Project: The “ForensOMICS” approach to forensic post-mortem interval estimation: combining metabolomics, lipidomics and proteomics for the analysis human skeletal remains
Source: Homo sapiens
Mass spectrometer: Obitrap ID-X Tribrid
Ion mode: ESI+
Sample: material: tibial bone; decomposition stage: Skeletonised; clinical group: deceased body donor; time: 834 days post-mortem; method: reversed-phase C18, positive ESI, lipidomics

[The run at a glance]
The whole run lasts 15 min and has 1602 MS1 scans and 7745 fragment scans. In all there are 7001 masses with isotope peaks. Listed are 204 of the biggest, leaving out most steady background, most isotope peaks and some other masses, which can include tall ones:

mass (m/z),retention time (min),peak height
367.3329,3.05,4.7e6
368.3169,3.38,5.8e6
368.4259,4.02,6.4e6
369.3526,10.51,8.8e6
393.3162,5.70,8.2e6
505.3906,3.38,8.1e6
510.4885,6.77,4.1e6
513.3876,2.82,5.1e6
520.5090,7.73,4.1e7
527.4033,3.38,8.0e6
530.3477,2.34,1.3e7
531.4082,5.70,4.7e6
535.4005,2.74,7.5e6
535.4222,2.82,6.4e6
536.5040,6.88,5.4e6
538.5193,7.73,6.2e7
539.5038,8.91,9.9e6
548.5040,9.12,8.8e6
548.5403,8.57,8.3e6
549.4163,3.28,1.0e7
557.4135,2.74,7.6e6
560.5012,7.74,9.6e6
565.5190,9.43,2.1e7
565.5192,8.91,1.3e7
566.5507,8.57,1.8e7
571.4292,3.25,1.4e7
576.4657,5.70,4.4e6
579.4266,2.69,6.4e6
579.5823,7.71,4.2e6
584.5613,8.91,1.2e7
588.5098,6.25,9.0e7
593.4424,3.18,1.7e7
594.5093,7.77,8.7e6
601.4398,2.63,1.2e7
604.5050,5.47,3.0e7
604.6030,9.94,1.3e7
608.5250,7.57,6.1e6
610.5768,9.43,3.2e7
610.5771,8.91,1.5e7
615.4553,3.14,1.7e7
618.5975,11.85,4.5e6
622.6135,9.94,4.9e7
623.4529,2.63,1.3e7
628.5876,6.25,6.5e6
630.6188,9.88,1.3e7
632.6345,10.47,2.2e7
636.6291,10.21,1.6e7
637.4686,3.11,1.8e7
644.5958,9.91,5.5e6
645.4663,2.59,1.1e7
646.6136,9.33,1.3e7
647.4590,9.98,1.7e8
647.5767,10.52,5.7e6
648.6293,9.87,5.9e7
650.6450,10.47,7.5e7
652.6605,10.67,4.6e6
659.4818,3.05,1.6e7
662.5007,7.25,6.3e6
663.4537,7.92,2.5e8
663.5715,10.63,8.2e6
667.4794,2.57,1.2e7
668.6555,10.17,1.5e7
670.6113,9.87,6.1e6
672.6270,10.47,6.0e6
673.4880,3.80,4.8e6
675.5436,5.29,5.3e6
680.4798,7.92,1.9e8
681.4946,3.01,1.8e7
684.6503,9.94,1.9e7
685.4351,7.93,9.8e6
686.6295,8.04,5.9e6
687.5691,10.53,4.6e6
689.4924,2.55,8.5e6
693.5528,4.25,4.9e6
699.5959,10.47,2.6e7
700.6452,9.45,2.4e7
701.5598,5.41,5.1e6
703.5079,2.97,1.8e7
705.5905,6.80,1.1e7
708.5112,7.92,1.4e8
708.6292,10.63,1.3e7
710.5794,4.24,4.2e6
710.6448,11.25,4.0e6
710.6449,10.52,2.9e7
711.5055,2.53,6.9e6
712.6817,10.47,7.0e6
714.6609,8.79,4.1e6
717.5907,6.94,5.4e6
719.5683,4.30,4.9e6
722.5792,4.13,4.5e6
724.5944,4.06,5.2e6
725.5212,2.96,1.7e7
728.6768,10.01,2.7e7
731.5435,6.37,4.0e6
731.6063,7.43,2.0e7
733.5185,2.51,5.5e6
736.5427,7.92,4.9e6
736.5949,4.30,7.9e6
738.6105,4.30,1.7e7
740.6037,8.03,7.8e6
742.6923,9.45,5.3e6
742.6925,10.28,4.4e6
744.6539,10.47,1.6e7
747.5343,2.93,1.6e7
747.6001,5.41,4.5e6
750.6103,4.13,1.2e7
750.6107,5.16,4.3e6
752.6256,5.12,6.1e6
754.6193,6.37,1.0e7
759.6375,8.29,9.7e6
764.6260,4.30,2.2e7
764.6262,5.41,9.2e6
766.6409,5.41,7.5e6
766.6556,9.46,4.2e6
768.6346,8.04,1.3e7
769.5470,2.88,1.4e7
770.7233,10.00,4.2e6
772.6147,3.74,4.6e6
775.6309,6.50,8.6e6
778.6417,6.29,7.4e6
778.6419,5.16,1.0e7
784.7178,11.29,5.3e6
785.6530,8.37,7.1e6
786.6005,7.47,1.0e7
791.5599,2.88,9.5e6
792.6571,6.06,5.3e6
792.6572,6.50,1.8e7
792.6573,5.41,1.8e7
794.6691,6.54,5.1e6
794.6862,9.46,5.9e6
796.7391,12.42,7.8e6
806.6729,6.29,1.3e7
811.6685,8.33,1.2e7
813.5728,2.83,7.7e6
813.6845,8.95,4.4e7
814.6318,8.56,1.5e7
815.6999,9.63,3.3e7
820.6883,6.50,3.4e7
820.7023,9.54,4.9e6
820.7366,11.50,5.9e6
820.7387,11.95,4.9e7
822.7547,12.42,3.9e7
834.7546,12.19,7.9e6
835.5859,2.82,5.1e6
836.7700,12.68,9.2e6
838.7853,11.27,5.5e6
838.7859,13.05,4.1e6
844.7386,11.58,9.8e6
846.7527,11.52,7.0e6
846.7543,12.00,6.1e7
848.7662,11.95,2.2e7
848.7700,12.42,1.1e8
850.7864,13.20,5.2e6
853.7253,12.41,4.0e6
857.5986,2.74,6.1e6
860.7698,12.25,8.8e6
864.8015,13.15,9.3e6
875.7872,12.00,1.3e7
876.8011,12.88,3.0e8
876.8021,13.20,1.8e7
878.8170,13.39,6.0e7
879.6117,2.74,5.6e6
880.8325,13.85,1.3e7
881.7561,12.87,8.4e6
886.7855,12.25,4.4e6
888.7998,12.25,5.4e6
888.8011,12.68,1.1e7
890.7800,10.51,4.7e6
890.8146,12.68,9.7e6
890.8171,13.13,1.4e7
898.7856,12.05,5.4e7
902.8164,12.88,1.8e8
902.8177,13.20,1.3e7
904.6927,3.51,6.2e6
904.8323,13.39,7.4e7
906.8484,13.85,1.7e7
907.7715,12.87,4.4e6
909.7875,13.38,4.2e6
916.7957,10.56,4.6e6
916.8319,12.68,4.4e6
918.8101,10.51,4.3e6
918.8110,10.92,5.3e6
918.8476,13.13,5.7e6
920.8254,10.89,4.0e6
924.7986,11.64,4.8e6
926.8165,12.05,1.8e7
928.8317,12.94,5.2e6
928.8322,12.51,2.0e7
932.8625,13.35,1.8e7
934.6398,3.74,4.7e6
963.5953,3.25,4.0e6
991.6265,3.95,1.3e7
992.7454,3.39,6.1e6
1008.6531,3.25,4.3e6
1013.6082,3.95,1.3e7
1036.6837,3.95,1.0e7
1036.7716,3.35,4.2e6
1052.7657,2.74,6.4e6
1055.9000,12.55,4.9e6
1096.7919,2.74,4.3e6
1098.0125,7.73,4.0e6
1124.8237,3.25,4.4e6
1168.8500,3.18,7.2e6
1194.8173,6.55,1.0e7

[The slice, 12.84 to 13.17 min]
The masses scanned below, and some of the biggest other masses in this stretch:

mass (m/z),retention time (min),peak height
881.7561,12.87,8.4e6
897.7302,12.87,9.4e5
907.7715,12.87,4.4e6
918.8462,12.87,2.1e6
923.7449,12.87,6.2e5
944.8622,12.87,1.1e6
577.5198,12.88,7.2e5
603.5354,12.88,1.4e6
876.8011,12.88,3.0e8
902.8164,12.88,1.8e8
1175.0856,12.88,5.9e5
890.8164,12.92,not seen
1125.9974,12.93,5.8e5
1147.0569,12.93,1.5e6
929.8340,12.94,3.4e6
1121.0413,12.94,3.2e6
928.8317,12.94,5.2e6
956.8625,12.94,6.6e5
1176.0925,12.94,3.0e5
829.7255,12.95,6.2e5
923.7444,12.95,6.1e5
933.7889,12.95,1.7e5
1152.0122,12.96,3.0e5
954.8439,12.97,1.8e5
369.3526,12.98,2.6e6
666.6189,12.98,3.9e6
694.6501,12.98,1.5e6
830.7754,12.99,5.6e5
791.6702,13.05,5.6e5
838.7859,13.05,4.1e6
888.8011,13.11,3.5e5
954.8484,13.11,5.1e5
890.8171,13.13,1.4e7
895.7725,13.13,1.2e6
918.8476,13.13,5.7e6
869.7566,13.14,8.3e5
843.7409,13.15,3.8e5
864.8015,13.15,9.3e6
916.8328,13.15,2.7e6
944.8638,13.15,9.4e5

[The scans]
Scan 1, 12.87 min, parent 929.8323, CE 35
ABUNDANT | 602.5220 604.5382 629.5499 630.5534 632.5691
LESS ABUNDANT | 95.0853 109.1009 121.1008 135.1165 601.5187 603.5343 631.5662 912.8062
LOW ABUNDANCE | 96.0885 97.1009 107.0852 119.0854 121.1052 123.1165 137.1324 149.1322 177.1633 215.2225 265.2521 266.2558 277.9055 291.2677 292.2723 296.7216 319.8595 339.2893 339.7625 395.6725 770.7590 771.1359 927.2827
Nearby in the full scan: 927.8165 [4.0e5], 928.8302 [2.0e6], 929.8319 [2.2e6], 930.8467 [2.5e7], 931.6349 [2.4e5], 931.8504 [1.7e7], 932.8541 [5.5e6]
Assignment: Tentative composition C58H109N2O6+. Another ion of the same compound would help confirm this. Confidence 0.63.

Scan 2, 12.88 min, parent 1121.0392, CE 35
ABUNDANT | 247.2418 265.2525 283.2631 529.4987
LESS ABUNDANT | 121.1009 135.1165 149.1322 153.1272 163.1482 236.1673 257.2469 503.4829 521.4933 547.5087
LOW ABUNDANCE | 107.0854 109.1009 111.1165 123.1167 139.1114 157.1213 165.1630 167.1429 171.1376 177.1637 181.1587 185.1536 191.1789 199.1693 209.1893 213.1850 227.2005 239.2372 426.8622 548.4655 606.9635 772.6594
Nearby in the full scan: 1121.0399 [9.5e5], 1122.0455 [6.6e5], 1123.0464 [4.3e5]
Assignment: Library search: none. Formula: undetermined. Small ions: 163.1482 C12H19+, 153.1272 C10H17O+, 149.1322 C11H17+, 135.1165 C10H15+, 121.1009 C9H13+.

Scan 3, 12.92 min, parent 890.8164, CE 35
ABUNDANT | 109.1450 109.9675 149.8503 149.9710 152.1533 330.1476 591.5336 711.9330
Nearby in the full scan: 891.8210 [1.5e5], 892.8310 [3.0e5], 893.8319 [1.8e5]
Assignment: C56H108NO6+; most likely C56H104O6 as [M+NH4]+. No structure assigned. Much of the strong signal is not assigned to this ion.

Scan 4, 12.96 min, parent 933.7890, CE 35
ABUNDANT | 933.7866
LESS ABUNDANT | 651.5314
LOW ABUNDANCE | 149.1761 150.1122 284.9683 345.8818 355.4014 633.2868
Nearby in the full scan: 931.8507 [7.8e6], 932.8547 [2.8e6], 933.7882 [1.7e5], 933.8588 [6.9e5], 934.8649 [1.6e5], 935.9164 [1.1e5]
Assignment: The ion is C59H106NaO6+. Another ion of the same compound would help confirm this. The spectrum may be mixed.

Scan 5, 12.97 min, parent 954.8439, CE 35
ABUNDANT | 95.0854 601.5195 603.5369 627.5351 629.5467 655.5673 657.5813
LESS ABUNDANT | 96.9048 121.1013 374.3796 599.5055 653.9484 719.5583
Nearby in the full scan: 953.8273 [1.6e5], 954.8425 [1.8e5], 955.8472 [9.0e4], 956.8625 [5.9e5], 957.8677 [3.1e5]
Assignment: Tentative composition C61H112NO6+.

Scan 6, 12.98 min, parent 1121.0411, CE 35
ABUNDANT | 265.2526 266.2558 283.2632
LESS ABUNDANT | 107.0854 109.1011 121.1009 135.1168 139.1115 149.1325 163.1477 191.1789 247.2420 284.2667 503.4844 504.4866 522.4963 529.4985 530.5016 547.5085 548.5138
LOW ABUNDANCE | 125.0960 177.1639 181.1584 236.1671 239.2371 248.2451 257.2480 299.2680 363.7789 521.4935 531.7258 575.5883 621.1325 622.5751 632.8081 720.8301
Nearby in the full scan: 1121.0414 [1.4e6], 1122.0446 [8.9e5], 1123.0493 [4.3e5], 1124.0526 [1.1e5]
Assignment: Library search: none. Formula: undetermined. Small ions: 149.1325 C11H17+, 135.1168 C10H15+, 121.1009 C9H13+, 109.1011 C8H13+, 107.0854 C8H11+.

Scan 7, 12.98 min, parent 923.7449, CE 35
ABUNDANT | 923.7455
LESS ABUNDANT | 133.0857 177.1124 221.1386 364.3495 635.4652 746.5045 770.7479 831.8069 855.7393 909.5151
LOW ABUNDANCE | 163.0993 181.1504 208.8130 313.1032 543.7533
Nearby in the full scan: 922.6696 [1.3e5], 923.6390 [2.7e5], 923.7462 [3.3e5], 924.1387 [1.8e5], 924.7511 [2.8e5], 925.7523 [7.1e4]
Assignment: Tentative composition C57H104KO6+. The spectrum may be mixed.

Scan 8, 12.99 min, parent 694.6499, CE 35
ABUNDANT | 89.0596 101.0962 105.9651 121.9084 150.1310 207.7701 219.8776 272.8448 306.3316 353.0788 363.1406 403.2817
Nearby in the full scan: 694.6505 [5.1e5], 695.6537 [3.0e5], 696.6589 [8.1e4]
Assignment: Tentative composition C47H84NO2+.

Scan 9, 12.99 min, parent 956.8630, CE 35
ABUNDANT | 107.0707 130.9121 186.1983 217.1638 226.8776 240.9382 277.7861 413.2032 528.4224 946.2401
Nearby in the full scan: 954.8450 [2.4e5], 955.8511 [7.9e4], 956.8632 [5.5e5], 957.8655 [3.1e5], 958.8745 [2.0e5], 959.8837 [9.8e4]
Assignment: Tentative composition C61H114NO6+. Much of the strong signal is not assigned to this ion.

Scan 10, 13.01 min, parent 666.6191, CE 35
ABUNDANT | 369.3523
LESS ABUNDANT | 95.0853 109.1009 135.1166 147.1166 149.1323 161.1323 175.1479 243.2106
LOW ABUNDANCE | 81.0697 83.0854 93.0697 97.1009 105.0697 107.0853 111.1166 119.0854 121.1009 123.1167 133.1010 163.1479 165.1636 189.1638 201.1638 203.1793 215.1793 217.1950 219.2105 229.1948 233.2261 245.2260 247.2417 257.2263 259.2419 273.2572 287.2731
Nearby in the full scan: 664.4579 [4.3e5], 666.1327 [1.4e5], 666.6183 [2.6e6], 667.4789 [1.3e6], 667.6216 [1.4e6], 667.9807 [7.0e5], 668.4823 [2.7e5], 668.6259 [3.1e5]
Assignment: Fragments are those of a cholesteryl ester. Mass fits CE 18:2, C45H76O2, as [M+NH4]+.

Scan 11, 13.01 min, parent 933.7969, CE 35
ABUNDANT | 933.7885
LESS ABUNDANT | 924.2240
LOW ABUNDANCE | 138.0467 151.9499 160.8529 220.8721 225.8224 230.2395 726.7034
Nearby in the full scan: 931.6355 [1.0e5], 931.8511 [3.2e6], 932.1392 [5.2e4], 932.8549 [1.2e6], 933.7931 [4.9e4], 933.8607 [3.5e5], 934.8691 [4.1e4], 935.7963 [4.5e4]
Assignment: Tentative composition C57H106NO8+. The selected precursor is its M+1 isotope peak. The spectrum may be mixed.

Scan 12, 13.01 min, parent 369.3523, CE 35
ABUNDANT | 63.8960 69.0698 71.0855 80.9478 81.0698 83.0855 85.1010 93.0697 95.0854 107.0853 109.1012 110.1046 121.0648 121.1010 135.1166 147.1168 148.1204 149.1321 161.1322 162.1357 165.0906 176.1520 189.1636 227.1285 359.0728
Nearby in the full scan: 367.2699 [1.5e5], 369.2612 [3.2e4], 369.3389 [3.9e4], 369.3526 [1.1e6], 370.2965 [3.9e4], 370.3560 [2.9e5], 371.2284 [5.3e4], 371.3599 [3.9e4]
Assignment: Tentative composition C27H45+. Confidence 0.84. Class: Steroids and steroid derivatives. Possibly formed in the source.

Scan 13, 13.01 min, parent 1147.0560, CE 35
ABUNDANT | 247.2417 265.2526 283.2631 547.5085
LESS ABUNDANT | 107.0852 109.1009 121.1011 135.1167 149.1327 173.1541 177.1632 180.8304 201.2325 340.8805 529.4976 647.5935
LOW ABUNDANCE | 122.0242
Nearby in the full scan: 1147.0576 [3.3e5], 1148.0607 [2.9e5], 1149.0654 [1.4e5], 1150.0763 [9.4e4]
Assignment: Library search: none. Formula: undetermined. Small ions: 149.1327 C11H17+, 135.1167 C10H15+, 121.1011 C9H13+, 109.1009 C8H13+, 107.0852 C8H11+.

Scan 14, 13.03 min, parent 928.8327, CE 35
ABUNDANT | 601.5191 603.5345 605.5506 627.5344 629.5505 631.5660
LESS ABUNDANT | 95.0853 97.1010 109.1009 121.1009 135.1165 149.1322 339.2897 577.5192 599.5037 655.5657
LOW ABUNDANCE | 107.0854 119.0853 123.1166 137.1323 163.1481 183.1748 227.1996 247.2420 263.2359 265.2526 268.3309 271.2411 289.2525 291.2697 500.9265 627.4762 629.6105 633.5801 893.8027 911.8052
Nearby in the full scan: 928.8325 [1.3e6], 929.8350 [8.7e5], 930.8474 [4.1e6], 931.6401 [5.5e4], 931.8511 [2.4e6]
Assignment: Assigned ions: 631.5660 C41H75O4+, 629.5505 C41H73O4+. Level 3: TG 56:4 | C59H106O6 | [M+NH4]+.

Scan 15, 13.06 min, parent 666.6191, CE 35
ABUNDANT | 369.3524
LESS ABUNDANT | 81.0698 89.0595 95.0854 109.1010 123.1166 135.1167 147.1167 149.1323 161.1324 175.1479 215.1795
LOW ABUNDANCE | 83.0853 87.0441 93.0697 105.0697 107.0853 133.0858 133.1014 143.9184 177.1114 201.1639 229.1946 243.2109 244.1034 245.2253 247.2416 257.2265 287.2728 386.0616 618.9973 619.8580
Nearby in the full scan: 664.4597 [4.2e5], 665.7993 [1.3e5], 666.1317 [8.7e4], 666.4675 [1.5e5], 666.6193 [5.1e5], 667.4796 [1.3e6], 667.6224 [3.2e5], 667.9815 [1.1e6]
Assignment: Lipid: CE 18:2 (C45H76O2, [M+NH4]+).

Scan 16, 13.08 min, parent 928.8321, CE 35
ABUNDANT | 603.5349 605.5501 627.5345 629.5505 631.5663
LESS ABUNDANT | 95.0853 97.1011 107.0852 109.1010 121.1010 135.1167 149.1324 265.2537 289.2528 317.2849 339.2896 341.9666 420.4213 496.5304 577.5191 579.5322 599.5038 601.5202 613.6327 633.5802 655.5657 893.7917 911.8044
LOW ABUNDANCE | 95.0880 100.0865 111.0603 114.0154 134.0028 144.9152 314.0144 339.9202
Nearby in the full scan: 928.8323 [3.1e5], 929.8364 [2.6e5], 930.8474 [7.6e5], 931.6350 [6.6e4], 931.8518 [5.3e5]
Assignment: Fragment formulas: 631.5663 C41H75O4+, 629.5505 C41H73O4+, 627.5345 C41H71O4+, 605.5501 C39H73O4+, 603.5349 C39H71O4+, 577.5191 C37H69O4+. triacylglycerol; TG 56:4; C59H106O6; [M+NH4]+.

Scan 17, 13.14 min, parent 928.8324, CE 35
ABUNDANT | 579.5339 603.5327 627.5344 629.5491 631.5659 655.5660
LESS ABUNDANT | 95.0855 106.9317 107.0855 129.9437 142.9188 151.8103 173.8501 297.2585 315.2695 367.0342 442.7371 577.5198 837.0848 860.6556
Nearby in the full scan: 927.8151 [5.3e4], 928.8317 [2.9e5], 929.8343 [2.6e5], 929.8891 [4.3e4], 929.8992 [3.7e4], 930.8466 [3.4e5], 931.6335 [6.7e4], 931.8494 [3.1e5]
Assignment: Assigned product ions: 655.5660 C43H75O4+, 629.5491 C41H73O4+, 627.5344 C41H71O4+, 579.5339 C37H71O4+. [M+NH4]+ of TG 56:4, C59H106O6 (rule-based lipid annotation).

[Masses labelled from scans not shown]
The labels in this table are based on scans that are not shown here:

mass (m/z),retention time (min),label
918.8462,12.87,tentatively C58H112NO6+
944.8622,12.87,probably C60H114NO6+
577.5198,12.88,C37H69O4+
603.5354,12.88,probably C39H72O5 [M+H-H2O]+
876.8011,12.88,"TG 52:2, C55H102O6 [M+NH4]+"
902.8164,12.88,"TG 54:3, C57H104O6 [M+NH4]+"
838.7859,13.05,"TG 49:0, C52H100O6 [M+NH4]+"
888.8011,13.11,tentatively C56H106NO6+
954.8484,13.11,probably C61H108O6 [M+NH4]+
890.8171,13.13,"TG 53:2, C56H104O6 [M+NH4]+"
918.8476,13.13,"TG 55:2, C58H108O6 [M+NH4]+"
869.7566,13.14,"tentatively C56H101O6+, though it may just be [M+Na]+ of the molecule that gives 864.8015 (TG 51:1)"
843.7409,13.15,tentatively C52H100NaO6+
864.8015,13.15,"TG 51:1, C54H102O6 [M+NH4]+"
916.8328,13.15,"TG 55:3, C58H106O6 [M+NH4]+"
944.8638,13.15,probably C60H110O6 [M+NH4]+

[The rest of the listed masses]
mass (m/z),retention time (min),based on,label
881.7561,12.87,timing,probably [M+Na]+ of the molecule that gives 876.8011 (TG 52:2)
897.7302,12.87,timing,probably [M+K]+ of the molecule that gives 876.8011 (TG 52:2)
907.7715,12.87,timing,probably [M+Na]+ of the molecule that gives 902.8164 (TG 54:3)
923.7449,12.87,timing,probably [M+K]+ of the molecule that gives 902.8164 (TG 54:3)
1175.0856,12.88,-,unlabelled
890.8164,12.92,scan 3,"probably C56H104O6 [M+NH4]+ (the spectrum may be mixed) (not in the survey scan, so doubtful)"
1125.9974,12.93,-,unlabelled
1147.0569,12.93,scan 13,unlabelled
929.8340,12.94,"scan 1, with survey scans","probably an isotope peak of 928.8317, and not the ion that its scan alone suggests"
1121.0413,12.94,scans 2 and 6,unlabelled
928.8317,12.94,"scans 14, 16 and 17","TG 56:4, C59H106O6 [M+NH4]+"
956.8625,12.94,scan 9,tentatively C61H114NO6+ (the spectrum may be mixed)
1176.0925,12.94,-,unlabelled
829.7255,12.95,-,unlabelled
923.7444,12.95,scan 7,tentatively C57H104KO6+ (the spectrum may be mixed)
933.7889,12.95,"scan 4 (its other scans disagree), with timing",probably [M+Na]+ of the molecule that gives 928.8317 (TG 56:4)
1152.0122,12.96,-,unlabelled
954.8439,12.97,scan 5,tentatively C61H112NO6+
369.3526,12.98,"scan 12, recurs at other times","tentatively C27H45+ (perhaps background, or a peak's tail)"
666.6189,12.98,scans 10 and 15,"CE 18:2, C45H76O2 [M+NH4]+"
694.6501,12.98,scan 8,tentatively C47H84NO2+
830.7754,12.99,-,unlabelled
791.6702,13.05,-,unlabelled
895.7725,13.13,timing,probably [M+Na]+ of the molecule that gives 890.8171 (TG 53:2)

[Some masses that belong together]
- At 12.88 min, 3 masses probably come from one molecule, TG 52:2 (C55H102O6): 876.8011 [M+NH4]+, 881.7561 [M+Na]+ and 897.7302 [M+K]+.
- At 12.88 min, 3 masses probably come from one molecule, TG 54:3 (C57H104O6): 902.8164 [M+NH4]+, 907.7715 [M+Na]+ and 923.7449 [M+K]+.
- At 12.94 min, 2 masses probably come from one molecule, TG 56:4 (C59H106O6): 928.8317 [M+NH4]+ and 933.7889 [M+Na]+.
- At 13.13 min, 2 masses probably come from one molecule, TG 53:2 (C56H104O6): 890.8171 [M+NH4]+ and 895.7725 [M+Na]+.